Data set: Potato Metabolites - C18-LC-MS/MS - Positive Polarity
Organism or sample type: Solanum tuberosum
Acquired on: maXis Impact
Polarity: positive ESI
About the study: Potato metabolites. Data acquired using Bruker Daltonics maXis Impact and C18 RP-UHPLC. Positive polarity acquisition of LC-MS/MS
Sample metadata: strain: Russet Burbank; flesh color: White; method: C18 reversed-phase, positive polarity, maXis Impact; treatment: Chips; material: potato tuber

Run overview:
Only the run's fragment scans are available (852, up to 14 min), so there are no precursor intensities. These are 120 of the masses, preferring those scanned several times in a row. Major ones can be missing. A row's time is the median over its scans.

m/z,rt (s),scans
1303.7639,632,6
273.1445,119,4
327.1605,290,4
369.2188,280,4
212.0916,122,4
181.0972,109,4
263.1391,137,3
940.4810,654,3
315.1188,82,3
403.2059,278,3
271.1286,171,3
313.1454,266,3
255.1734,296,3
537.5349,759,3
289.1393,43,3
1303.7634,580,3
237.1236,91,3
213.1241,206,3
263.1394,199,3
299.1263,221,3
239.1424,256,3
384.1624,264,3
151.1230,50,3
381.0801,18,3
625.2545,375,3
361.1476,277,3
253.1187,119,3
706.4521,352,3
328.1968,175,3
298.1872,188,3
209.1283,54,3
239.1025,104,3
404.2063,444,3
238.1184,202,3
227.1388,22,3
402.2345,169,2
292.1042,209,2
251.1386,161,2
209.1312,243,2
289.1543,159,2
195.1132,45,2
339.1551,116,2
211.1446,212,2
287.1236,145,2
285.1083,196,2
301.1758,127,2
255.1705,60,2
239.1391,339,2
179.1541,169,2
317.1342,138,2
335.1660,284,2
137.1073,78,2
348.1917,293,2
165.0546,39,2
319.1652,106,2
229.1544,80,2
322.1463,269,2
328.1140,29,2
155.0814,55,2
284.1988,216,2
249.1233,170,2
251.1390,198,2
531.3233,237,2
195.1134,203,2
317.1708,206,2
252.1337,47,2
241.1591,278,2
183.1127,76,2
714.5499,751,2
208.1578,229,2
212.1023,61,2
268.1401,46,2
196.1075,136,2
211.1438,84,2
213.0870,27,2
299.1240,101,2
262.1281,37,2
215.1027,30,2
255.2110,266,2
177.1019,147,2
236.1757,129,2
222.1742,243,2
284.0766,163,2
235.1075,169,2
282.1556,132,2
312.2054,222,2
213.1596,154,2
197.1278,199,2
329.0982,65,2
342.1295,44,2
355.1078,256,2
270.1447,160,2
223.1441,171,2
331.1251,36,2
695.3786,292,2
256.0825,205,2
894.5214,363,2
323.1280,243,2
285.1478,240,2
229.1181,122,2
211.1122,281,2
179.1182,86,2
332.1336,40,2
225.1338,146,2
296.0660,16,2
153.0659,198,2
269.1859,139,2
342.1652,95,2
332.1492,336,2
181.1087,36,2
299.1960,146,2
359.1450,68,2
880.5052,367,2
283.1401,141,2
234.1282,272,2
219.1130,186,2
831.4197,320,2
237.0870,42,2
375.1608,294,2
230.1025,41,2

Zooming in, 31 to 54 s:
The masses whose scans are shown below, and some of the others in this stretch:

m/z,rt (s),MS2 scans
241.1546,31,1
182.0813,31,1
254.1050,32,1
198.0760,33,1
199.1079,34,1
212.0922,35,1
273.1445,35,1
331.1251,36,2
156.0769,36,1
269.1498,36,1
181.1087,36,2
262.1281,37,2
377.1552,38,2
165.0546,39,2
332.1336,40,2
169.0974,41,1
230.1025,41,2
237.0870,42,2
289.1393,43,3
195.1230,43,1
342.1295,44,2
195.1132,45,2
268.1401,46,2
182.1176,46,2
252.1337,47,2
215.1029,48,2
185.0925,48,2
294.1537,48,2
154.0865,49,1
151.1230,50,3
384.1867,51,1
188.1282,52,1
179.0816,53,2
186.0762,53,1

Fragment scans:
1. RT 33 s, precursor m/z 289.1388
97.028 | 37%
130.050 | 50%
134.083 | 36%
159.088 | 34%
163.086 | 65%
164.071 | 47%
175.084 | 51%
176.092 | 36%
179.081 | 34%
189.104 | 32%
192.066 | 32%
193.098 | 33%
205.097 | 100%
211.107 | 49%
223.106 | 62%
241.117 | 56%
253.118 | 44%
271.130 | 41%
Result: C12H21N2O6+; most likely C12H20N2O6 as [M+H]+. No structure assigned. Likely class: Diazines.
Peak assignments:
271.130 C12H19N2O5+ (H2O lost)
253.118 C12H17N2O4+ (2 H2O lost)
241.117 C11H17N2O4+ (CH4O2 lost)
223.106 C11H15N2O3+
211.107 C10H15N2O3+ (C2H6O3 lost)
205.097 C11H13N2O2+
193.098 C10H13N2O2+
192.066 C10H10NO3+
179.081 C9H11N2O2+
176.092 C7H14NO4+
164.071 C9H10NO2+
163.086 C9H11N2O+
134.083 C8H10N2+•
130.050 C5H8NO3+
97.028 C5H5O2+

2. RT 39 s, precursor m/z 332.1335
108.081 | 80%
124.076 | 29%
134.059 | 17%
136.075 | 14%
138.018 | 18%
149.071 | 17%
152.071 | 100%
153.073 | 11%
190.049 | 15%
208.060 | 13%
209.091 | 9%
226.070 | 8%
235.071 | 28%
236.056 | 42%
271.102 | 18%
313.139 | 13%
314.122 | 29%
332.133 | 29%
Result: C14H22NO8+; most likely C14H21NO8 as [M+H]+. No structure assigned.
Peak assignments:
332.133 precursor
314.122 C14H20NO7+ (H2O lost)
236.056 C11H10NO5+
226.070 C10H12NO5+
152.071 C8H10NO2+
138.018 C6H4NO3+
136.075 C8H10NO+
134.059 C8H8NO+
124.076 C7H10NO+
108.081 C7H10N+
Chance of each structure for C14H21NO8 [M+H]+:
Cc1ncc(COCC2OC(O)C(O)C(O)C2O)c(CO)c1O (0.07)
Pyridoxine + O-Hex, Cc1ncc(COC2OC(CO)C(O)C(O)C2O)c(CO)c1O (0.04)
none of these (0.89)

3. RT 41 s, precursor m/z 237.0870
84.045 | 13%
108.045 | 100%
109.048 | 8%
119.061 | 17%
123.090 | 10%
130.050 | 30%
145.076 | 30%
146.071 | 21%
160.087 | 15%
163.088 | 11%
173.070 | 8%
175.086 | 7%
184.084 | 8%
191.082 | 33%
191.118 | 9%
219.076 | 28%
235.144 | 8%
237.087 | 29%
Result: Ion formula C11H13N2O4+; adduct and structure open. This scan alone may not settle the call.
Peak assignments:
237.087 precursor
219.076 C11H11N2O3+ (H2O lost)
191.082 C10H11N2O2+ (CH2O2 lost)
175.086 C10H11N2O+ (CH2O3 lost)
173.070 C10H9N2O+ (CH2O2 + H2O lost)
163.088 C9H11N2O+ (C2H2O3 lost)
146.071 C10H10O+•
145.076 C9H9N2+ (C2H4O4 lost)
130.050 C5H8NO3+
119.061 C7H7N2+
108.045 C6H6NO+
84.045 C4H6NO+

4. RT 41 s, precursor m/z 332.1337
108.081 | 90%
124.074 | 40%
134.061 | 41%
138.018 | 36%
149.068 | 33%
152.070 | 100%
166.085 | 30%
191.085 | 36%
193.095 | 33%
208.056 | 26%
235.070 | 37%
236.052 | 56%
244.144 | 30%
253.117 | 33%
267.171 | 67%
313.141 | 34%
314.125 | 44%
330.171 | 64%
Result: C14H22NO8+; most likely C14H21NO8 as [M+H]+. No structure assigned. This scan alone may not settle the call.
Peak assignments:
314.125 C14H20NO7+ (H2O lost)
152.070 C8H10NO2+
138.018 C6H4NO3+
134.061 C8H8NO+
108.081 C7H10N+

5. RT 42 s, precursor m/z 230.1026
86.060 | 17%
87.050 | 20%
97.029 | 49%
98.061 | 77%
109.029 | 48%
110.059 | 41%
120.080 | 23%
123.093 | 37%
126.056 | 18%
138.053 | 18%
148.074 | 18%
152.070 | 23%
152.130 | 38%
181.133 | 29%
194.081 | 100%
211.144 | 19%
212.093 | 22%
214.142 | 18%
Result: Tentative composition C10H16NO5+.
Peak assignments:
194.081 C10H12NO3+ (2 H2O lost)
152.070 C8H10NO2+ (C2H6O3 lost)
126.056 C6H8NO2+
120.080 C8H10N+
110.059 C6H8NO+
109.029 C6H5O2+
98.061 C5H8NO+
97.029 C5H5O2+
86.060 C4H8NO+
Chance of each structure for C10H17NO6 [M+H-H2O]+:
1-[(2,3,4,5-tetrahydroxyoxan-2-yl)methyl]pyrrolidin-2-one, O=C1CCCN1CC1(O)OCC(O)C(O)C1O (0.10)
none of these (0.90)

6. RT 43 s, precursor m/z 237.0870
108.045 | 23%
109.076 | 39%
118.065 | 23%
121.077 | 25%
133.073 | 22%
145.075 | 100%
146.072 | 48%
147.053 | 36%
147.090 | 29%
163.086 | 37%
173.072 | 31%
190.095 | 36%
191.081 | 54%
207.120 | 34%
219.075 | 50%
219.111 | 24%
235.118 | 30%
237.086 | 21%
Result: Ion formula C11H13N2O4+; adduct and structure open.
Peak assignments:
237.086 precursor
219.075 C11H11N2O3+ (H2O lost)
191.081 C10H11N2O2+ (CH2O2 lost)
173.072 C10H9N2O+ (CH2O2 + H2O lost)
163.086 C9H11N2O+ (C2H2O3 lost)
146.072 C10H10O+•
145.075 C9H9N2+ (C2H4O4 lost)
121.077 C7H9N2+
118.065 C8H8N+
109.076 C6H9N2+
108.045 C6H6NO+

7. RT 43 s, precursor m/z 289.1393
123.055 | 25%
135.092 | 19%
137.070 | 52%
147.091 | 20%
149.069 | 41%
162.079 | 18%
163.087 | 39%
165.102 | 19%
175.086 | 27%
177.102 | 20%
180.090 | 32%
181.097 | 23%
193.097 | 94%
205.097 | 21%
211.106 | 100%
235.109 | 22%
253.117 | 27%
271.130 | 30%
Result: [M+H]+ of C12H20N2O6; a weak lead is 1-[5-(3,4-dihydroxybutyl)pyrazin-2-yl]butane-1,2,3,4-tetrol, OCC(O)CCc1cnc(C(O)C(O)C(O)CO)cn1 or something close to it. Likely class: Diazines.
Peak assignments:
271.130 C12H19N2O5+ (H2O lost)
253.117 C12H17N2O4+ (2 H2O lost)
235.109 C12H15N2O3+ (3 H2O lost)
211.106 C10H15N2O3+ (C2H6O3 lost)
205.097 C11H13N2O2+
193.097 C10H13N2O2+
181.097 C9H13N2O2+
180.090 C9H12N2O2+•
177.102 C10H13N2O+
175.086 C10H11N2O+
165.102 C9H13N2O+
163.087 C9H11N2O+
162.079 C9H10N2O+•
137.070 C7H9N2O+
123.055 C6H7N2O+

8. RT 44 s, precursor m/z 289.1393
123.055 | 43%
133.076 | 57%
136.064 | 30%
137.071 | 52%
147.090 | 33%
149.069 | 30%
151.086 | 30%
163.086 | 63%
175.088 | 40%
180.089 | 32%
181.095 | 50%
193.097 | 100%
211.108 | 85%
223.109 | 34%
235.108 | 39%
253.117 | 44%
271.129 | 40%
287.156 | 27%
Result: [M+H]+ of C12H20N2O6; a weak lead is 1-[5-(3,4-dihydroxybutyl)pyrazin-2-yl]butane-1,2,3,4-tetrol, OCC(O)CCc1cnc(C(O)C(O)C(O)CO)cn1 or something close to it. Likely class: Diazines.
Peak assignments:
271.129 C12H19N2O5+ (H2O lost)
253.117 C12H17N2O4+ (2 H2O lost)
235.108 C12H15N2O3+ (3 H2O lost)
223.109 C11H15N2O3+
211.108 C10H15N2O3+ (C2H6O3 lost)
193.097 C10H13N2O2+
180.089 C9H12N2O2+•
175.088 C10H11N2O+
163.086 C9H11N2O+
151.086 C8H11N2O+
137.071 C7H9N2O+
136.064 C7H8N2O+•
133.076 C8H9N2+
123.055 C6H7N2O+

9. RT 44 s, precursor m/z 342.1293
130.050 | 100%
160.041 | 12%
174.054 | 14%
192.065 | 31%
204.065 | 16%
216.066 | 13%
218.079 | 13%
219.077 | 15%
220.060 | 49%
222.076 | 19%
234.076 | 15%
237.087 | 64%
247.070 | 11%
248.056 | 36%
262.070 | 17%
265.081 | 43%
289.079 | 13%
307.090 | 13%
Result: C14H20N3O7+; most likely C14H16N2O7 as [M+NH4]+. No structure assigned.
Peak assignments:
307.090 C14H15N2O6+ (H2O + NH3 lost)
289.079 C14H13N2O5+ (2 H2O + NH3 lost)
265.081 C12H13N2O5+ (C2H7NO2 lost)
262.070 C13H12NO5+
248.056 C12H10NO5+
247.070 C12H11N2O4+
237.087 C11H13N2O4+
234.076 C12H12NO4+
222.076 C11H12NO4+
220.060 C11H10NO4+
219.077 C11H11N2O3+
216.066 C12H10NO3+
204.065 C11H10NO3+
192.065 C10H10NO3+
174.054 C10H8NO2+
130.050 C5H8NO3+

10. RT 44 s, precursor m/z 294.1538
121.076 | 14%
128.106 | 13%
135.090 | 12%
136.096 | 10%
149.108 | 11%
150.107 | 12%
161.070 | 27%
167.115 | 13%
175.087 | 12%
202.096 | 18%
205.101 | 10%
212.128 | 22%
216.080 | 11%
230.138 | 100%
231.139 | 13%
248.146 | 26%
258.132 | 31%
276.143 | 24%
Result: C12H24NO7+; most likely C12H23NO7 as [M+H]+. No structure assigned.
Peak assignments:
276.143 C12H22NO6+ (H2O lost)
258.132 C12H20NO5+ (2 H2O lost)
230.138 C11H20NO4+ (CH2O2 + H2O lost)
212.128 C11H18NO3+
136.096 C5H14NO3+
128.106 C7H14NO+
Chance of each structure for C12H23NO7 [M+H]+:
CC(C)(C)C(N)C(=O)OCC(=O)C(O)C(O)C(O)CO (0.21)
none of these (0.79)

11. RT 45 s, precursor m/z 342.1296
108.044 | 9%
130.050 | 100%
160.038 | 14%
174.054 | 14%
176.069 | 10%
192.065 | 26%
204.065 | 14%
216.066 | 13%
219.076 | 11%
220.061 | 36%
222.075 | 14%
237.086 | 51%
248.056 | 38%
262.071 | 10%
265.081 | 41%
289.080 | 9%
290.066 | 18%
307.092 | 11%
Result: C14H20N3O7+; most likely C14H16N2O7 as [M+NH4]+. No structure assigned.
Peak assignments:
307.092 C14H15N2O6+ (H2O + NH3 lost)
289.080 C14H13N2O5+ (2 H2O + NH3 lost)
265.081 C12H13N2O5+ (C2H7NO2 lost)
262.071 C13H12NO5+
248.056 C12H10NO5+
237.086 C11H13N2O4+
222.075 C11H12NO4+
220.061 C11H10NO4+
219.076 C11H11N2O3+
216.066 C12H10NO3+
204.065 C11H10NO3+
192.065 C10H10NO3+
174.054 C10H8NO2+
130.050 C5H8NO3+
108.044 C6H6NO+

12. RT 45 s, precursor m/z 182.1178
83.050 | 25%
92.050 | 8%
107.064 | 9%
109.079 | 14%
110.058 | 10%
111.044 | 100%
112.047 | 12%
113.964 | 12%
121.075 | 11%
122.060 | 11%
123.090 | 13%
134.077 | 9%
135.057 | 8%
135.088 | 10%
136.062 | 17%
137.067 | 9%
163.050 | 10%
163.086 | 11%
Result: C10H16NO2+; most likely C10H15NO2 as [M+H]+. No structure assigned.
Peak assignments:
122.060 C7H8NO+ (C3H8O lost)
111.044 C6H7O2+ (C4H9N lost)
92.050 C6H6N+ (C4H10O2 lost)
83.050 C5H7O+ (C5H9NO lost)

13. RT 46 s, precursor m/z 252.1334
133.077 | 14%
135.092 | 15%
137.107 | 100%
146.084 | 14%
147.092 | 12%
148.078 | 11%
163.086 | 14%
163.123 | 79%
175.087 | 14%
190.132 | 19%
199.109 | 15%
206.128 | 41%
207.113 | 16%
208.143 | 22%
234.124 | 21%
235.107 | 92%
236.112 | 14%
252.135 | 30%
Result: C12H18N3O3+; most likely C12H17N3O3 as [M+H]+. No structure assigned.
Peak assignments:
252.135 precursor
235.107 C12H15N2O3+ (NH3 lost)
234.124 C12H16N3O2+ (H2O lost)
208.143 C11H18N3O+ (CO2 lost)
207.113 C11H15N2O2+ (CH3NO lost)
206.128 C11H16N3O+ (CH2O2 lost)
199.109 C9H15N2O3+ (C3H3N lost)
175.087 C10H11N2O+ (C2H7NO2 lost)
163.123 C10H15N2+ (C2H3NO3 lost)
163.086 C9H11N2O+ (C3H7NO2 lost)
146.084 C9H10N2+•
137.107 C8H13N2+
133.077 C8H9N2+

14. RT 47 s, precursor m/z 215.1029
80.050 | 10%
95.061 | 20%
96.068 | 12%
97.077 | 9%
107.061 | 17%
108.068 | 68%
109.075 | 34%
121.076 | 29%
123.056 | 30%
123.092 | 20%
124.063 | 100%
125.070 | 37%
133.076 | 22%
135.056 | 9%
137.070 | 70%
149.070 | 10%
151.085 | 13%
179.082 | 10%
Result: C9H15N2O4+; most likely C9H14N2O4 as [M+H]+. No structure assigned. Likely class: Diazines.
Peak assignments:
179.082 C9H11N2O2+ (2 H2O lost)
151.085 C8H11N2O+ (CH2O2 + H2O lost)
149.070 C8H9N2O+
137.070 C7H9N2O+ (C2H6O3 lost)
133.076 C8H9N2+
125.070 C6H9N2O+ (C3H6O3 lost)
124.063 C6H8N2O+•
123.092 C7H11N2+ (C2H4O4 lost)
123.056 C6H7N2O+ (C3H8O3 lost)
121.076 C7H9N2+ (C2H6O4 lost)
109.075 C6H9N2+
108.068 C6H8N2+•
107.061 C6H7N2+
97.077 C5H9N2+
95.061 C5H7N2+
80.050 C5H6N+
Chance of each structure for C9H14N2O4 [M+H]+:
1-(6-methylpyrazin-2-yl)butane-1,2,3,4-tetrol, Cc1cncc(C(O)C(O)C(O)CO)n1 (0.21)
1-(5-methylpyrazin-2-yl)butane-1,2,3,4-tetrol, Cc1cnc(C(O)C(O)C(O)CO)cn1 (0.11)
none of these (0.68)

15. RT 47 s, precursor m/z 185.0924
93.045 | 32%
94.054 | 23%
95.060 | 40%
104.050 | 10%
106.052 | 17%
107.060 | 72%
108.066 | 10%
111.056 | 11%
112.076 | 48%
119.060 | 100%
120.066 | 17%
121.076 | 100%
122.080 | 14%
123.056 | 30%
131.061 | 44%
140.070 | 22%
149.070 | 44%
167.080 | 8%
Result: C8H13N2O3+; most likely C8H12N2O3 as [M+H]+. No structure assigned. Likely class: Diazines.
Peak assignments:
149.070 C8H9N2O+ (2 H2O lost)
140.070 C7H10NO2+ (CH3NO lost)
131.061 C8H7N2+ (3 H2O lost)
123.056 C6H7N2O+ (C2H6O2 lost)
121.076 C7H9N2+ (CH2O2 + H2O lost)
119.060 C7H7N2+
112.076 C6H10NO+ (C2H3NO2 lost)
111.056 C5H7N2O+ (C3H6O2 lost)
107.060 C6H7N2+ (C2H6O3 lost)
106.052 C6H6N2+•
104.050 C7H6N+
95.060 C5H7N2+ (C3H6O3 lost)
93.045 C5H5N2+ (C3H8O3 lost)
Chance of each structure for C8H12N2O3 [M+H]+:
4-pyrazin-2-ylbutane-1,2,3-triol, OCC(O)C(O)Cc1cnccn1 (0.49)
3-[3-(hydroxymethyl)pyrazin-2-yl]propane-1,2-diol, OCc1nccnc1CC(O)CO (0.04)
none of these (0.47)

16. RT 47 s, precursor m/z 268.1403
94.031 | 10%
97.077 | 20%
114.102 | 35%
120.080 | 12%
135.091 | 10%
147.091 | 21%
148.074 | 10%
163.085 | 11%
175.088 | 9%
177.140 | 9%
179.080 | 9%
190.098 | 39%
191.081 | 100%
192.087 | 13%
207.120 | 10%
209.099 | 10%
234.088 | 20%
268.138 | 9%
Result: C11H18N5O3+; most likely C11H17N5O3 as [M+H]+. No structure assigned.
Peak assignments:
268.138 precursor
191.081 C10H11N2O2+ (CH7N3O lost)
190.098 C10H12N3O+ (CH6N2O2 lost)
148.074 C7H8N4+•
120.080 C8H10N+
114.102 C5H12N3+
97.077 C5H9N2+

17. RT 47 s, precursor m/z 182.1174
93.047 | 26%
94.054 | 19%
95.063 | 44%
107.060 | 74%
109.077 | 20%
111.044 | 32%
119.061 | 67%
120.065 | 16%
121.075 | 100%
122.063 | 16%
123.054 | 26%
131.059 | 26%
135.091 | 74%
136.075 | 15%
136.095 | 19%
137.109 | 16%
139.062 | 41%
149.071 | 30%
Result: Tentative composition C10H16NO2+. Much of the strong signal is not assigned to this ion.

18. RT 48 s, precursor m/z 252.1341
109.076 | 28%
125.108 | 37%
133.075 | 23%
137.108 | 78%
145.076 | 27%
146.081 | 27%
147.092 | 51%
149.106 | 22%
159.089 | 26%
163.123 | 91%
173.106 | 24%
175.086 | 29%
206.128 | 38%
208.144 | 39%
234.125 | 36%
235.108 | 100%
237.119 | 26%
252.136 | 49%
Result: C12H18N3O3+; most likely C12H17N3O3 as [M+H]+. No structure assigned.
Peak assignments:
252.136 precursor
235.108 C12H15N2O3+ (NH3 lost)
208.144 C11H18N3O+ (CO2 lost)
206.128 C11H16N3O+ (CH2O2 lost)
175.086 C10H11N2O+ (C2H7NO2 lost)
163.123 C10H15N2+ (C2H3NO3 lost)
146.081 C6H12NO3+
145.076 C9H9N2+
137.108 C8H13N2+
133.075 C8H9N2+
125.108 C7H13N2+
109.076 C6H9N2+

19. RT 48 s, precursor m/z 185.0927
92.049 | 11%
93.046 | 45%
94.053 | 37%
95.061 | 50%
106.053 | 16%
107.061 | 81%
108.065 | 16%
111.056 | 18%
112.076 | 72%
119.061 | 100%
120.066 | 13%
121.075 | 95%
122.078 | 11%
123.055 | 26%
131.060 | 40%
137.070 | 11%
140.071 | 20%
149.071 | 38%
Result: C8H13N2O3+; most likely C8H12N2O3 as [M+H]+. No structure assigned. Likely class: Diazines.
Peak assignments:
149.071 C8H9N2O+ (2 H2O lost)
140.071 C7H10NO2+ (CH3NO lost)
137.070 C7H9N2O+ (CH4O2 lost)
131.060 C8H7N2+ (3 H2O lost)
123.055 C6H7N2O+ (C2H6O2 lost)
121.075 C7H9N2+ (CH2O2 + H2O lost)
119.061 C7H7N2+
112.076 C6H10NO+ (C2H3NO2 lost)
111.056 C5H7N2O+ (C3H6O2 lost)
107.061 C6H7N2+ (C2H6O3 lost)
106.053 C6H6N2+•
95.061 C5H7N2+ (C3H6O3 lost)
94.053 C5H6N2+•
93.046 C5H5N2+ (C3H8O3 lost)
92.049 C6H6N+ (C2H7NO3 lost)
Chance of each structure for C8H12N2O3 [M+H]+:
4-pyrazin-2-ylbutane-1,2,3-triol, OCC(O)C(O)Cc1cnccn1 (0.49)
3-[3-(hydroxymethyl)pyrazin-2-yl]propane-1,2-diol, OCc1nccnc1CC(O)CO (0.04)
none of these (0.47)

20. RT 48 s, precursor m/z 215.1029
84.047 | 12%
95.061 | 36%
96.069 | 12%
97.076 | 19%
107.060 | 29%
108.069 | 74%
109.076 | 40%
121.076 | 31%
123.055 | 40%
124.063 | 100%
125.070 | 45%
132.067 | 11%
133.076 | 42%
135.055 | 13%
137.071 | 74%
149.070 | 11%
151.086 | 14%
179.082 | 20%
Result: C9H15N2O4+; most likely C9H14N2O4 as [M+H]+. No structure assigned.
Peak assignments:
179.082 C9H11N2O2+ (2 H2O lost)
151.086 C8H11N2O+ (CH2O2 + H2O lost)
149.070 C8H9N2O+
137.071 C7H9N2O+ (C2H6O3 lost)
135.055 C7H7N2O+
133.076 C8H9N2+
132.067 C5H10NO3+ (C4H5NO lost)
125.070 C6H9N2O+ (C3H6O3 lost)
124.063 C6H8N2O+•
123.055 C6H7N2O+ (C3H8O3 lost)
121.076 C7H9N2+ (C2H6O4 lost)
109.076 C6H9N2+
108.069 C6H8N2+•
107.060 C6H7N2+
97.076 C5H9N2+
95.061 C5H7N2+
Chance of each structure for C9H14N2O4 [M+H]+:
1-(6-methylpyrazin-2-yl)butane-1,2,3,4-tetrol, Cc1cncc(C(O)C(O)C(O)CO)n1 (0.21)
1-(5-methylpyrazin-2-yl)butane-1,2,3,4-tetrol, Cc1cnc(C(O)C(O)C(O)CO)cn1 (0.11)
none of these (0.68)

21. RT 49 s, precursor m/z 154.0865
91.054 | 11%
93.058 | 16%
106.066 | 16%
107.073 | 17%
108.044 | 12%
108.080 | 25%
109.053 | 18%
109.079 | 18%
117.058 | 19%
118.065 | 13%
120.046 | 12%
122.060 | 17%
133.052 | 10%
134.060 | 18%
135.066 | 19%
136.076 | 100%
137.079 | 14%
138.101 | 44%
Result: C8H12NO2+; most likely C8H11NO2 as [M+H]+. No structure assigned.
Peak assignments:
136.076 C8H10NO+ (H2O lost)
122.060 C7H8NO+ (CH4O lost)
118.065 C8H8N+ (2 H2O lost)
117.058 C8H7N+•
109.053 C6H7NO+•
108.080 C7H10N+ (CH2O2 lost)
108.044 C6H6NO+ (C2H6O lost)
107.073 C7H9N+•
93.058 C6H7N+•
91.054 C7H7+ (CH5NO2 lost)

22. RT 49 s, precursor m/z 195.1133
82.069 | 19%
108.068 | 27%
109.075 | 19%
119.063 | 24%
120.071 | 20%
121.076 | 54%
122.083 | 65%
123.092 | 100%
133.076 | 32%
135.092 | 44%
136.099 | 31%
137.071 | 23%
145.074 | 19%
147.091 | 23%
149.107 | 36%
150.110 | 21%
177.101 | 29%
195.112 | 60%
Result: C10H15N2O2+; most likely C10H14N2O2 as [M+H]+. No structure assigned.
Peak assignments:
195.112 precursor
177.101 C10H13N2O+ (H2O lost)
149.107 C9H13N2+ (CH2O2 lost)
137.071 C7H9N2O+ (C3H6O lost)
136.099 C8H12N2+•
133.076 C8H9N2+ (C2H6O2 lost)
123.092 C7H11N2+ (C3H4O2 lost)
122.083 C7H10N2+•
121.076 C7H9N2+ (C3H6O2 lost)
109.075 C6H9N2+ (C4H6O2 lost)
108.068 C6H8N2+•

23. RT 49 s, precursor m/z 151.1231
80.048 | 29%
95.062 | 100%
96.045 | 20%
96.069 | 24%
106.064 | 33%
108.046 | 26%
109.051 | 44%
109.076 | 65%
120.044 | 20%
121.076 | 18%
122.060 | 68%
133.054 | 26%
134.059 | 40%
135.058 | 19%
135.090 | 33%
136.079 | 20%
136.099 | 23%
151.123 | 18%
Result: C9H15N2+; most likely C9H14N2 as [M+H]+. No structure assigned. Much of the strong signal is not assigned to this ion.

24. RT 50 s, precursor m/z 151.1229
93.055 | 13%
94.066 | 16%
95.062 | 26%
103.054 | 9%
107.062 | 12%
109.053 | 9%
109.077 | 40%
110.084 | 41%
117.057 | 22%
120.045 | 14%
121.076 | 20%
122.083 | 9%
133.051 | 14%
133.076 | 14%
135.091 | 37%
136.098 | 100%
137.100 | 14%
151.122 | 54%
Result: [M+H]+ of C9H14N2; best candidate, uncertain: Diethylmethyl pyrazine, CCc1ncc(C)nc1CC. Likely class: Diazines.
Peak assignments:
151.122 precursor
136.098 C8H12N2+•
121.076 C7H9N2+ (C2H6 lost)
109.077 C6H9N2+ (C3H6 lost)
94.066 C6H8N+ (C3H7N lost)
Chance of each structure for C9H14N2 [M+H]+:
Diethylmethyl pyrazine, CCc1ncc(C)nc1CC (0.56)
2,5-diethyl-3-methylpyrazine, CCc1cnc(CC)c(C)n1 (0.13)
2,5-Dimethyl-3-propylpyrazine, CCCc1nc(C)cnc1C (0.07)
none of these (0.24)

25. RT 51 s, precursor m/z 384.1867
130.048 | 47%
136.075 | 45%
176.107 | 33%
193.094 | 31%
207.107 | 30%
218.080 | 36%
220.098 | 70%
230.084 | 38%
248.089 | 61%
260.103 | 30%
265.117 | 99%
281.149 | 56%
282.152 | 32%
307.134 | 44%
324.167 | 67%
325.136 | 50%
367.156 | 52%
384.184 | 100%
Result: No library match. No confident formula. Losses from the precursor: C2H4O2 to 324.167.

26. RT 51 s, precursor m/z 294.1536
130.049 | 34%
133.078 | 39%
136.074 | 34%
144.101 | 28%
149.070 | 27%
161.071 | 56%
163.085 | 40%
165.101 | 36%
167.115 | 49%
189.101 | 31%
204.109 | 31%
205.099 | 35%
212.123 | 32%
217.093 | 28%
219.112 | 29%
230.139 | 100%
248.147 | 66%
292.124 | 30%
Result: Tentative composition C12H24NO7+. This scan alone may not settle the call.

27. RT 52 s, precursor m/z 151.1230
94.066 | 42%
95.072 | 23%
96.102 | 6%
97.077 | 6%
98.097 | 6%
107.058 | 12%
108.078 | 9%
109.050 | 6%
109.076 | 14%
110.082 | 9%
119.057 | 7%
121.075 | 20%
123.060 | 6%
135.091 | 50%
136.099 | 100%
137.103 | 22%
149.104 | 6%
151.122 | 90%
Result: C9H15N2+; most likely C9H14N2 as [M+H]+. No structure assigned. Likely class: Diazines.
Peak assignments:
151.122 precursor
136.099 C8H12N2+•
121.075 C7H9N2+ (C2H6 lost)
109.076 C6H9N2+ (C3H6 lost)
98.097 C6H12N+ (C3H3N lost)
94.066 C6H8N+ (C3H7N lost)

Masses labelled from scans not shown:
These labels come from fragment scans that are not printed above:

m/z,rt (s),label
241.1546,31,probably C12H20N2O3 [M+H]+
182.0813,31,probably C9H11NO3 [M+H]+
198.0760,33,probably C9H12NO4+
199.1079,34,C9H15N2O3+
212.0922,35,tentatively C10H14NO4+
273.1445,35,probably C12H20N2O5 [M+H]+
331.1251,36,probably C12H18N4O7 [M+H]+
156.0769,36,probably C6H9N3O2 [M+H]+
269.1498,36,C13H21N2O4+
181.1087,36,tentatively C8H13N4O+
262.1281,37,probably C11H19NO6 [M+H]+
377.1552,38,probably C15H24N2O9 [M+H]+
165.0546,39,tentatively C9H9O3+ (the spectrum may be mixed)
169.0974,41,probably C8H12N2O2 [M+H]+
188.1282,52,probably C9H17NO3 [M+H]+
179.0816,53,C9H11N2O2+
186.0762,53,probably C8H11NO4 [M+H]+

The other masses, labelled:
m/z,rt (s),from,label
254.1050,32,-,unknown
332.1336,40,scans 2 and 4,probably C14H21NO8 [M+H]+
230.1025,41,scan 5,tentatively C10H16NO5+
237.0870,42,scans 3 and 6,probably C11H13N2O4+
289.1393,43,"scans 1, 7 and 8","tentatively 1-[5-(3,4-dihydroxybutyl)pyrazin-2-yl]butane-1,2,3,4-tetrol or an isomer, C12H20N2O6 [M+H]+"
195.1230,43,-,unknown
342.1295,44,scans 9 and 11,probably C14H16N2O7 [M+NH4]+
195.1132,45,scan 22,probably C10H14N2O2 [M+H]+
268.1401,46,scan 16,probably C11H17N5O3 [M+H]+
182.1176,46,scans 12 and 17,probably C10H15NO2 [M+H]+
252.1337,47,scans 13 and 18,probably C12H17N3O3 [M+H]+
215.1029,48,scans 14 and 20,probably C9H14N2O4 [M+H]+
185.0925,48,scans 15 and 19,probably C8H12N2O3 [M+H]+
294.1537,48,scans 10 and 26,probably C12H23NO7 [M+H]+
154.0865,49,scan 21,probably C8H11NO2 [M+H]+
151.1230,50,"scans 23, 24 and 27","tentatively Diethylmethyl pyrazine, C9H14N2 [M+H]+"
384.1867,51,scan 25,unknown